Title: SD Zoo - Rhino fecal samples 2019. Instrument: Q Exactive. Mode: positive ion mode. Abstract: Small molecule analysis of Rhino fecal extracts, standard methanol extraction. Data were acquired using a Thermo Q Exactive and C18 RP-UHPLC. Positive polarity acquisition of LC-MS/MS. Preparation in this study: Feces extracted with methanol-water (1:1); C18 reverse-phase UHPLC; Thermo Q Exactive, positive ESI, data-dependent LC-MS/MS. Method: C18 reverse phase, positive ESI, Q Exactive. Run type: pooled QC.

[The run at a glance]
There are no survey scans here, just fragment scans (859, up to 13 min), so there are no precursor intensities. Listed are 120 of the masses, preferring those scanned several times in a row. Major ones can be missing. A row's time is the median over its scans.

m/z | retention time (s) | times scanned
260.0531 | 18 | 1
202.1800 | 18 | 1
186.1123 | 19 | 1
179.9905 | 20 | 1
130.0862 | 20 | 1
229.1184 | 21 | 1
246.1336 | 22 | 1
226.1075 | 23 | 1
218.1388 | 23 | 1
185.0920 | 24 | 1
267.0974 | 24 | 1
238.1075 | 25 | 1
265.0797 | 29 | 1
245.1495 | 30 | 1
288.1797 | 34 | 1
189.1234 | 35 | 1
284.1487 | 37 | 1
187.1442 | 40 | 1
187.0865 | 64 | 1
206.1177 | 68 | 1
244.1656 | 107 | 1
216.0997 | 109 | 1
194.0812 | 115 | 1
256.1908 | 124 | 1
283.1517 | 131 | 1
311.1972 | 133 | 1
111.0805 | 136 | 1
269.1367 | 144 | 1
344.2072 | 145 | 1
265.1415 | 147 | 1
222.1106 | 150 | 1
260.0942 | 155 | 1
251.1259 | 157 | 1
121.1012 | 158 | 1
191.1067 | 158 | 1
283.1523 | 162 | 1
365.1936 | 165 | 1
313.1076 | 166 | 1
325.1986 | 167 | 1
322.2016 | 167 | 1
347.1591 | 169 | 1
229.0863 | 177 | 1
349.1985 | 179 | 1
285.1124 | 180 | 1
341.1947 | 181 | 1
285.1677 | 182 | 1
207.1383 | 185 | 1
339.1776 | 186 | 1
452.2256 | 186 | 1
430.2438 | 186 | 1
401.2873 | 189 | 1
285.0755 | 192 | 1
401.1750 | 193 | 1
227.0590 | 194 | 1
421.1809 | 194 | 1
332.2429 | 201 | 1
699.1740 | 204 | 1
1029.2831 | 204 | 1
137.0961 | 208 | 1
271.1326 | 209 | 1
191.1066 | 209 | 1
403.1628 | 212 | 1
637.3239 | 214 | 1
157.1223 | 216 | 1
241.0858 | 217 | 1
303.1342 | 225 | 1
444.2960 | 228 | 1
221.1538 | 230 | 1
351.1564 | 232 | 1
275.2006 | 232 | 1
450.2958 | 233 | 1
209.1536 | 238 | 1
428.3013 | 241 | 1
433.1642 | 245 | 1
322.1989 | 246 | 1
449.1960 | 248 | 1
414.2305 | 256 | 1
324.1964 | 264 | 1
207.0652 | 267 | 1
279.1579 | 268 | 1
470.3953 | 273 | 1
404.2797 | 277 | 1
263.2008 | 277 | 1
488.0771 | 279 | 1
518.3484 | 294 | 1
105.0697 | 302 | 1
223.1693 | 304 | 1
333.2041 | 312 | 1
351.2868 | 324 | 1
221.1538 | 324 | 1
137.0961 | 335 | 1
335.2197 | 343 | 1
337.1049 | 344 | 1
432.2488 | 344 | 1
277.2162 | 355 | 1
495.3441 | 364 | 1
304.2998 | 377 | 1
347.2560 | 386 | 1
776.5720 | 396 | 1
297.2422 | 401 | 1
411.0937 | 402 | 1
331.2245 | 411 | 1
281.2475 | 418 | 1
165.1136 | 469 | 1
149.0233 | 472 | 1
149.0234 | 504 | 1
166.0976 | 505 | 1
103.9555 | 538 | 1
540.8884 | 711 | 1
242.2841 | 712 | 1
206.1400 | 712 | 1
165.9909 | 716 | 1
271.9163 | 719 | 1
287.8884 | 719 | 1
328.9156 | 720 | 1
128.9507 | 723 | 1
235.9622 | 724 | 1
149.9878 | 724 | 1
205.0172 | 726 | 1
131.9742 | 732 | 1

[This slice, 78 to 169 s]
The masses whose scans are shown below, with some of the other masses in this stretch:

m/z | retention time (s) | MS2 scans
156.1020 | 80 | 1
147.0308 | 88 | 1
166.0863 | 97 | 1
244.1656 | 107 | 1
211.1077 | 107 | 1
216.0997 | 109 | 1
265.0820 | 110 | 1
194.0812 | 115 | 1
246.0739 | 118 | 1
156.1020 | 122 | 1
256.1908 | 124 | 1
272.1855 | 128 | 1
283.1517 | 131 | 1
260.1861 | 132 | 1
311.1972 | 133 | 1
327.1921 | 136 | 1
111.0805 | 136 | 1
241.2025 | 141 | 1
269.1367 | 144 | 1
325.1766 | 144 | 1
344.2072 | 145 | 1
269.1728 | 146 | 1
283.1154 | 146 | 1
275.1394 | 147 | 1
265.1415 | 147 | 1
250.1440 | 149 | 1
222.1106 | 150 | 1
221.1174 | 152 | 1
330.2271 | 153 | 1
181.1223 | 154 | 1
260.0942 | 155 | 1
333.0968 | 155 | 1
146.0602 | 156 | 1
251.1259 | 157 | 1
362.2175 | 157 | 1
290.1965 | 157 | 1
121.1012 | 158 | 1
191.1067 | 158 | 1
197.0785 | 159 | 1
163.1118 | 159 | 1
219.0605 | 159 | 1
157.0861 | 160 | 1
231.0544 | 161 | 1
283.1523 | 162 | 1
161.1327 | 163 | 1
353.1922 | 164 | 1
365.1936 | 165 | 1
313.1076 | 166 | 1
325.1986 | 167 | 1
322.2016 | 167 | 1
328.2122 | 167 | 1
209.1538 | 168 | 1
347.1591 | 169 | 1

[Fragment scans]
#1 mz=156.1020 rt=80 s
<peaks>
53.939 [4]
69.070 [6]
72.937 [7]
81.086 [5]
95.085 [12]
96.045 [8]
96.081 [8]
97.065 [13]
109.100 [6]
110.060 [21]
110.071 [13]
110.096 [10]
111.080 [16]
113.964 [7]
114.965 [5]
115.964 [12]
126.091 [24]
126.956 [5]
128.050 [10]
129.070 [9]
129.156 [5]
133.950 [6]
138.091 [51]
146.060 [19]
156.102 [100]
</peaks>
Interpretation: C8H14NO2+; most likely C8H13NO2 as [M+H]+. No structure assigned.
Peak assignments:
- m/z 156.102 C8H14NO2+ (precursor)
- m/z 138.091 C8H12NO+ loss of H2O
- m/z 126.091 C7H12NO+ loss of CH2O
- m/z 111.080 C7H11O+ loss of CH3NO
- m/z 110.096 C7H12N+ loss of CH2O2
- m/z 110.060 C6H8NO+ loss of C2H6O
- m/z 97.065 C6H9O+ loss of C2H5NO
- m/z 96.081 C6H10N+ loss of C2H4O2
- m/z 96.045 C5H6NO+ loss of C3H8O
- m/z 95.085 C7H11+ loss of CH3NO2
- m/z 69.070 C5H9+ loss of C3H5NO2

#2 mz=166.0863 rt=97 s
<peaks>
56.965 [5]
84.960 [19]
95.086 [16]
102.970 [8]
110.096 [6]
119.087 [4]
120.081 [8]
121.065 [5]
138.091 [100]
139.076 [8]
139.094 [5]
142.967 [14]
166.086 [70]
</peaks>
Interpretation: Composition C9H12NO2+; not identified further.
Peak assignments:
- m/z 166.086 C9H12NO2+ (precursor)
- m/z 139.076 C8H11O2+ loss of HCN
- m/z 138.091 C8H12NO+ loss of CO
- m/z 121.065 C8H9O+ loss of CH3NO
- m/z 120.081 C8H10N+ loss of CH2O2
- m/z 110.096 C7H12N+ loss of C2O2
- m/z 95.086 C7H11+ loss of C2HNO2

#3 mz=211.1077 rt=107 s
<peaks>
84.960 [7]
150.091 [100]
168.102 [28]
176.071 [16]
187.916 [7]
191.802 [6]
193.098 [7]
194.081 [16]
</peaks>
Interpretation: C10H15N2O3+; most likely C10H14N2O3 as [M+H]+. No structure assigned.
Structure candidates for C10H14N2O3 [M+H]+, most likely first:
- 10% NC(=O)c1ccn(CCCCC(=O)O)c1 (in silico)
- 90% not listed
Peak assignments:
- m/z 194.081 C10H12NO3+ loss of NH3
- m/z 193.098 C10H13N2O2+ loss of H2O
- m/z 176.071 C10H10NO2+ loss of H2O + NH3
- m/z 168.102 C9H14NO2+ loss of HNCO
- m/z 150.091 C9H12NO+ loss of CH3NO2

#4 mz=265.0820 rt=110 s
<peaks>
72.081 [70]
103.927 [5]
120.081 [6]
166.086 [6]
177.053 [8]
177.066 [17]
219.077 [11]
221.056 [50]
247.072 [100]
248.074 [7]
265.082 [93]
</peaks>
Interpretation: Best ion formula, uncertain: C12H13N2O5+.
Peak assignments:
- m/z 265.082 C12H13N2O5+ (precursor)
- m/z 247.072 C12H11N2O4+ loss of H2O
- m/z 221.056 C10H9N2O4+ loss of C2H4O
- m/z 219.077 C11H11N2O3+ loss of CH2O2
- m/z 177.066 C9H9N2O2+ loss of C3H4O3
- m/z 166.086 C9H12NO2+ loss of C3HNO3
- m/z 120.081 C8H10N+

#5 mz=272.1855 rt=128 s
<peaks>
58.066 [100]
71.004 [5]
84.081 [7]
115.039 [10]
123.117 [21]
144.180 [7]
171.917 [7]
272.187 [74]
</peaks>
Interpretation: C14H26NO4+; most likely C14H25NO4 as [M+H]+. No structure assigned. Class: Fatty Acyls.
Structure candidates for C14H25NO4 [M+H]+, most likely first:
- 25% COC(=O)CCC(=O)OC1CC(C)(C)NC(C)(C)C1
- 23% CC1(C)CC(OC(=O)CCCC(=O)O)CC(C)(C)N1
- 4% CC(CC(=O)OC1CC(C)(C)NC(C)(C)C1)C(=O)O
- 48% not listed
Peak assignments:
- m/z 272.187 C14H26NO4+ (precursor)
- m/z 123.117 C9H15+
- m/z 115.039 C5H7O3+
- m/z 84.081 C5H10N+
- m/z 58.066 C3H8N+

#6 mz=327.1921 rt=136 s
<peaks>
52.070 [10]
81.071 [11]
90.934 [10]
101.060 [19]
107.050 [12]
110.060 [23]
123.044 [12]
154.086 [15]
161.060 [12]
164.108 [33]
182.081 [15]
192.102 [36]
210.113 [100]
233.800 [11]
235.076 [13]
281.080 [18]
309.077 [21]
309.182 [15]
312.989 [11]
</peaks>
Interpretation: Mass differences fit H2O to 309.182. Low-mass fragments fit 154.086 C8H12NO2+, 110.060 C6H8NO+, 107.050 C7H7O+, 101.060 C5H9O2+.

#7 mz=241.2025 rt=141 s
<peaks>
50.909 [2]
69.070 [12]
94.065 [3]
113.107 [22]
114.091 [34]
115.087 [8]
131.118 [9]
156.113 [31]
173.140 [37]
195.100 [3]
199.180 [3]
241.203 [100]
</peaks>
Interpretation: C12H25N4O+; most likely C12H24N4O as [M+H]+. No structure assigned. Class: Carboxylic acids and derivatives.
Structure candidates for C12H24N4O [M+H]+, most likely first:
- 29% CC(=O)NCCCCNC(N)=NCC=C(C)C
- 24% CC(=O)NCCCCN(CC=C(C)C)C(=N)N
- 47% not listed
Peak assignments:
- m/z 241.203 C12H25N4O+ (precursor)
- m/z 199.180 C11H23N2O+ loss of CH2N2
- m/z 173.140 C7H17N4O+ loss of C5H8
- m/z 156.113 C7H14N3O+ loss of C5H11N
- m/z 131.118 C6H15N2O+
- m/z 115.087 C5H11N2O+
- m/z 114.091 C6H12NO+
- m/z 113.107 C6H13N2+
- m/z 94.065 C6H8N+
- m/z 69.070 C5H9+

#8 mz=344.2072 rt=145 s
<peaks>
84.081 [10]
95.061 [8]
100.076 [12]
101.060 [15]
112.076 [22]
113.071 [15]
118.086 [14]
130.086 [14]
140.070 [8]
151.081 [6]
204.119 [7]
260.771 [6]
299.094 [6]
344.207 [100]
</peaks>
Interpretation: Best ion formula, uncertain: C17H30NO6+. This ion alone may not settle the call.
Peak assignments:
- m/z 344.207 C17H30NO6+ (precursor)
- m/z 140.070 C7H10NO2+
- m/z 130.086 C6H12NO2+
- m/z 118.086 C5H12NO2+
- m/z 112.076 C6H10NO+
- m/z 101.060 C5H9O2+
- m/z 100.076 C5H10NO+
- m/z 84.081 C5H10N+

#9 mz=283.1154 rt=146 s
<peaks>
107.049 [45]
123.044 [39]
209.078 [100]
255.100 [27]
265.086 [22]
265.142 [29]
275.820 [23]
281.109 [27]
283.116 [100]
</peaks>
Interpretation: C12H20NaO6+; most likely C12H20O6 as [M+Na]+. No structure assigned. Class: Glycerolipids.
Structure candidates for C12H20O6 [M+Na]+, most likely first:
- 50% 1,2,3-tripropanoylglycerol, CCC(=O)OCC(COC(=O)CC)OC(=O)CC
- 50% not listed
Peak assignments:
- m/z 209.078 C9H14NaO4+ loss of C3H6O2
- m/z 123.044 C7H7O2+
- m/z 107.049 C7H7O+

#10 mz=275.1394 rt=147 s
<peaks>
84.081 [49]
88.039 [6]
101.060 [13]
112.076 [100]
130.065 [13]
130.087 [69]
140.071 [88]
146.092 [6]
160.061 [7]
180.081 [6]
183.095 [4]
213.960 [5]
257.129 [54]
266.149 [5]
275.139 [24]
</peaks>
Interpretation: C15H19N2O3+; most likely C15H18N2O3 as [M+H]+. No structure assigned.
Structure candidates for C15H18N2O3 [M+H]+, most likely first:
- 10% O=C(O)CCCCNCC(=O)c1c[nH]c2ccccc12 (in silico)
- 90% not listed
Peak assignments:
- m/z 275.139 C15H19N2O3+ (precursor)
- m/z 257.129 C15H17N2O2+ loss of H2O
- m/z 180.081 C13H10N+
- m/z 140.071 C7H10NO2+
- m/z 130.087 C6H12NO2+
- m/z 130.065 C9H8N+
- m/z 112.076 C6H10NO+
- m/z 101.060 C5H9O2+
- m/z 88.039 C3H6NO2+
- m/z 84.081 C5H10N+

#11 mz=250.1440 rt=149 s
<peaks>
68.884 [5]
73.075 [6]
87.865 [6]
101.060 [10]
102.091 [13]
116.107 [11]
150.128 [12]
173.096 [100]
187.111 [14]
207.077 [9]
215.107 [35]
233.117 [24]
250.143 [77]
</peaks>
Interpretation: Composition C14H20NO3+; not identified further.
Peak assignments:
- m/z 250.143 C14H20NO3+ (precursor)
- m/z 233.117 C14H17O3+ loss of NH3
- m/z 215.107 C14H15O2+ loss of H2O + NH3
- m/z 187.111 C13H15O+ loss of CH5NO2
- m/z 173.096 C12H13O+ loss of C2H7NO2
- m/z 150.128 C10H16N+
- m/z 101.060 C5H9O2+

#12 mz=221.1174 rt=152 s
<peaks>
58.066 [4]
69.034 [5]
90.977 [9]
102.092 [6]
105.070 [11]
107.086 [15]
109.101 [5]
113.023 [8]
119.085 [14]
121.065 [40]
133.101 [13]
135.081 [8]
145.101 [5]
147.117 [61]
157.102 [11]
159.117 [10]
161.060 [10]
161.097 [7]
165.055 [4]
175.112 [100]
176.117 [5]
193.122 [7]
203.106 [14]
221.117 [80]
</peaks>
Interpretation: C13H17O3+; most likely C13H16O3 as [M+H]+. No structure assigned.
Structure candidates for C13H16O3 [M+H]+, most likely first:
- 13% 7a-but-1-enyl-3a-methyl-4,5-dihydro-2-benzofuran-1,3-dione, CCC=CC12C=CCCC1(C)C(=O)OC2=O
- 4% 3,3,4-tris(prop-1-enyl)oxolane-2,5-dione, CC=CC1C(=O)OC(=O)C1(C=CC)C=CC
- 3% CC12CC=C3CCCCC3C1C(=O)OC2=O
- 80% not listed
Peak assignments:
- m/z 221.117 C13H17O3+ (precursor)
- m/z 203.106 C13H15O2+ loss of H2O
- m/z 193.122 C12H17O2+ loss of CO
- m/z 175.112 C12H15O+ loss of CH2O2
- m/z 165.055 C9H9O3+ loss of C4H8
- m/z 161.097 C11H13O+ loss of C2H4O2
- m/z 161.060 C10H9O2+ loss of C3H8O
- m/z 159.117 C12H15+ loss of CH2O3
- m/z 157.102 C12H13+ loss of CH2O2 + H2O
- m/z 147.117 C11H15+ loss of C2H2O3
- m/z 145.101 C11H13+ loss of C2H4O3
- m/z 135.081 C9H11O+ loss of C4H6O2
- m/z 133.101 C10H13+ loss of C3H4O3
- m/z 121.065 C8H9O+
- m/z 119.085 C9H11+
- m/z 113.023 C5H5O3+
- m/z 109.101 C8H13+
- m/z 107.086 C8H11+
- m/z 105.070 C8H9+
- m/z 69.034 C4H5O+

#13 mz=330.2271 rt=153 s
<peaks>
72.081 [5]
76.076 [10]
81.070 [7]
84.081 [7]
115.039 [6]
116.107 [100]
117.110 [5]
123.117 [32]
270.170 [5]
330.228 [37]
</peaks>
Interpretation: C17H32NO5+; most likely C17H31NO5 as [M+H]+. No structure assigned. Class: Fatty Acyls.
Structure candidates for C17H31NO5 [M+H]+, most likely first:
- 9% COCCN1C(C)(C)CC(OC(=O)CCCC(=O)O)CC1(C)C (in silico)
- 6% COCCN1C(C)(C)CC(OC(=O)CCC(=O)OC)CC1(C)C (in silico)
- 85% not listed
Peak assignments:
- m/z 330.228 C17H32NO5+ (precursor)
- m/z 270.170 C14H24NO4+ loss of C3H8O
- m/z 123.117 C9H15+
- m/z 116.107 C6H14NO+
- m/z 115.039 C5H7O3+
- m/z 84.081 C5H10N+
- m/z 81.070 C6H9+
- m/z 76.076 C3H10NO+
- m/z 72.081 C4H10N+

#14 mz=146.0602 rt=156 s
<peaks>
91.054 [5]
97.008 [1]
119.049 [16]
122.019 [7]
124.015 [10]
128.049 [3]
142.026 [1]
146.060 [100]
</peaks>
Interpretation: Composition C9H8NO+; not identified further.
Peak assignments:
- m/z 146.060 C9H8NO+ (precursor)
- m/z 128.049 C9H6N+ loss of H2O
- m/z 119.049 C8H7O+ loss of HCN
- m/z 91.054 C7H7+ loss of C2HNO

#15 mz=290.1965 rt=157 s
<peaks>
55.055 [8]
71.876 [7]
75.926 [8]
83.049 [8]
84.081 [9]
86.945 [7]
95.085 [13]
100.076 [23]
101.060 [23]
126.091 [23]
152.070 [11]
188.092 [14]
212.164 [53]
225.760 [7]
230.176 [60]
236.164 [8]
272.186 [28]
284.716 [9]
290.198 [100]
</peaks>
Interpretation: C14H28NO5+; most likely C14H27NO5 as [M+H]+. No structure assigned.
Peak assignments:
- m/z 290.198 C14H28NO5+ (precursor)
- m/z 272.186 C14H26NO4+ loss of H2O
- m/z 236.164 C14H22NO2+ loss of 3 H2O
- m/z 230.176 C12H24NO3+ loss of C2H4O2
- m/z 212.164 C12H22NO2+ loss of C2H6O3
- m/z 188.092 C8H14NO4+
- m/z 152.070 C8H10NO2+
- m/z 126.091 C7H12NO+
- m/z 101.060 C5H9O2+
- m/z 100.076 C5H10NO+
- m/z 95.085 C7H11+
- m/z 84.081 C5H10N+
- m/z 83.049 C5H7O+
- m/z 55.055 C4H7+

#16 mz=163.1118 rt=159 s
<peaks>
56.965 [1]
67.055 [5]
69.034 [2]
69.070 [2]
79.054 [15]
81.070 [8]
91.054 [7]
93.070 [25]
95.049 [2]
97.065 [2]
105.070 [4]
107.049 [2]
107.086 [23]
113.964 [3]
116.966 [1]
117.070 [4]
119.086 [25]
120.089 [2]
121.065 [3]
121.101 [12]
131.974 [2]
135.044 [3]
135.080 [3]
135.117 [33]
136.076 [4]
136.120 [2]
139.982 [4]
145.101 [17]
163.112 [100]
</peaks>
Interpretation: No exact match. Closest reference: 3-(2-methylpropyl)-3a,4,5,6-tetrahydro-2-benzofuran-1(3h)-one, CC(C)CC1OC(=O)C2=CCCCC21 ([M+H-H2O]+ 177.1274), shifted by -14.0157 (-CH2). 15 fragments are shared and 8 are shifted. That gives C11H15O+. The link is tentative.
Peak assignments:
- m/z 163.112 C11H15O+ (precursor)
- m/z 145.101 C11H13+ loss of H2O
- m/z 135.117 C10H15+ loss of CO
- m/z 135.080 C9H11O+ loss of C2H4
- m/z 121.101 C9H13+ loss of C2H2O
- m/z 121.065 C8H9O+ loss of C3H6
- m/z 119.086 C9H11+ loss of C2H4O
- m/z 117.070 C9H9+ loss of C2H6O
- m/z 107.086 C8H11+ loss of C3H4O
- m/z 107.049 C7H7O+ loss of C4H8
- m/z 105.070 C8H9+ loss of C3H6O
- m/z 97.065 C6H9O+ loss of C5H6
- m/z 95.049 C6H7O+ loss of C5H8
- m/z 93.070 C7H9+ loss of C4H6O
- m/z 91.054 C7H7+ loss of C4H8O
- m/z 81.070 C6H9+ loss of C5H6O
- m/z 79.054 C6H7+ loss of C5H8O
- m/z 69.070 C5H9+ loss of C6H6O
- m/z 69.034 C4H5O+ loss of C7H10
- m/z 67.055 C5H7+ loss of C6H8O

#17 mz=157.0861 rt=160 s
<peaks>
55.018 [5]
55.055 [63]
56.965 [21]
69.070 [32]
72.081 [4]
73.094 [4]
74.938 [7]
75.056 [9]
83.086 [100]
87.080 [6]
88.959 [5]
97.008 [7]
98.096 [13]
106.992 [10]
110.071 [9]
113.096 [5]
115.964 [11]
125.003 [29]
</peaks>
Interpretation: Composition C8H13O3+; not identified further.
Structure candidates, most likely first:
- 19% Suberic acid, O=C(O)CCCCCCC(=O)O as [M+H-H2O]+
- 8% 3,3,5-trimethyloxane-2,6-dione, CC1CC(C)(C)C(=O)OC1=O as [M+H]+
- 7% 3-ethyl-3-methyloxane-2,6-dione, CCC1(C)CCC(=O)OC1=O as [M+H]+
- 6% 3,3-dimethyloxepane-2,7-dione, CC1(C)CCCC(=O)OC1=O as [M+H]+
- 60% not listed
Peak assignments:
- m/z 113.096 C7H13O+ loss of CO2
- m/z 87.080 C5H11O+ loss of C3H2O2
- m/z 83.086 C6H11+ loss of C2H2O3
- m/z 69.070 C5H9+ loss of C3H4O3
- m/z 55.055 C4H7+
- m/z 55.018 C3H3O+

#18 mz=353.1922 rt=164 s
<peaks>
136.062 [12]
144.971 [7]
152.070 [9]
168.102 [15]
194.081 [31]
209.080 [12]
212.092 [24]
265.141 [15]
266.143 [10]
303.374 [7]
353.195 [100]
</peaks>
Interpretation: Best ion formula, uncertain: C17H30NaO6+. This scan alone may not settle the call.

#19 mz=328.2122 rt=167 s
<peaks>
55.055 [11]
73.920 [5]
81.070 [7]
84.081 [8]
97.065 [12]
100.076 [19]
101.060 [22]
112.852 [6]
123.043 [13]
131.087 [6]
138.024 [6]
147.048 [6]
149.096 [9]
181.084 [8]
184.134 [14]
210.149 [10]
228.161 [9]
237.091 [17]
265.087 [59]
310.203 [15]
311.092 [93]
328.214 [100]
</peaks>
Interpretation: Mass differences fit H2O to 310.203. Low-mass fragments fit 149.096 C10H13O+, 101.060 C5H9O2+, 100.076 C5H10NO+, 97.065 C6H9O+, 84.081 C5H10N+, 81.070 C6H9+, 55.055 C4H7+.

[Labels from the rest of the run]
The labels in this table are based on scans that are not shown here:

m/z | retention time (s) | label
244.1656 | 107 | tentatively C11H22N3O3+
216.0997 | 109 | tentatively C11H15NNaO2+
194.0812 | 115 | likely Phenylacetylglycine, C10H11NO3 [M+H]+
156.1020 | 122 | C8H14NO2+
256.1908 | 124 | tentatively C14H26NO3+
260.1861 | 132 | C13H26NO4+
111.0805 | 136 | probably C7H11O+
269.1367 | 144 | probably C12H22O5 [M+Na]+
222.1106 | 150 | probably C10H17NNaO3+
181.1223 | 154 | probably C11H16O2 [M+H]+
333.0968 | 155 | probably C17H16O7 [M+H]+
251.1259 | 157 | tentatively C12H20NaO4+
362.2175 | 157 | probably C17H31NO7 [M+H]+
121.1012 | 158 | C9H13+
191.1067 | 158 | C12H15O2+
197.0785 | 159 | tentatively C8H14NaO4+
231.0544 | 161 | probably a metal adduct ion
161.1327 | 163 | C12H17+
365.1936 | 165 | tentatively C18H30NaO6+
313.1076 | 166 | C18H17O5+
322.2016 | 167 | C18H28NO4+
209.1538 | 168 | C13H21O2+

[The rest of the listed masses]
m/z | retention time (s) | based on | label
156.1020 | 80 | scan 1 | probably C8H13NO2 [M+H]+
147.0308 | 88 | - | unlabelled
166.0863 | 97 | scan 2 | C9H12NO2+
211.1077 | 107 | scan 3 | probably C10H14N2O3 [M+H]+
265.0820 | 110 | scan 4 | tentatively C12H13N2O5+
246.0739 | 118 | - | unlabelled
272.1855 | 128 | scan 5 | probably C14H25NO4 [M+H]+
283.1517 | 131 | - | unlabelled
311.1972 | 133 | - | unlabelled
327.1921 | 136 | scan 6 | unlabelled
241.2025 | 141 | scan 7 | probably C12H24N4O [M+H]+
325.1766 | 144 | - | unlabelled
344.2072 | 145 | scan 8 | tentatively C17H30NO6+
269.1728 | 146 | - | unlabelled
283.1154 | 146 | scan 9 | probably C12H20O6 [M+Na]+
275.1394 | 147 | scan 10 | probably C15H18N2O3 [M+H]+
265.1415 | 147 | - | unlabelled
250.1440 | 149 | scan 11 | C14H20NO3+
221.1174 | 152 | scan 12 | probably C13H16O3 [M+H]+
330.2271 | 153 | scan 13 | probably C17H31NO5 [M+H]+
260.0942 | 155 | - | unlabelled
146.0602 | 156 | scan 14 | C9H8NO+
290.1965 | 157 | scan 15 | probably C14H27NO5 [M+H]+
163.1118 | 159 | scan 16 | C11H15O+
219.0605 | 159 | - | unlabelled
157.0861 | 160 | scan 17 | C8H13O3+
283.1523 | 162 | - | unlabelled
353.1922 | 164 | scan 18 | tentatively C17H30NaO6+
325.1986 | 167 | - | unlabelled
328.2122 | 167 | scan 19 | unlabelled
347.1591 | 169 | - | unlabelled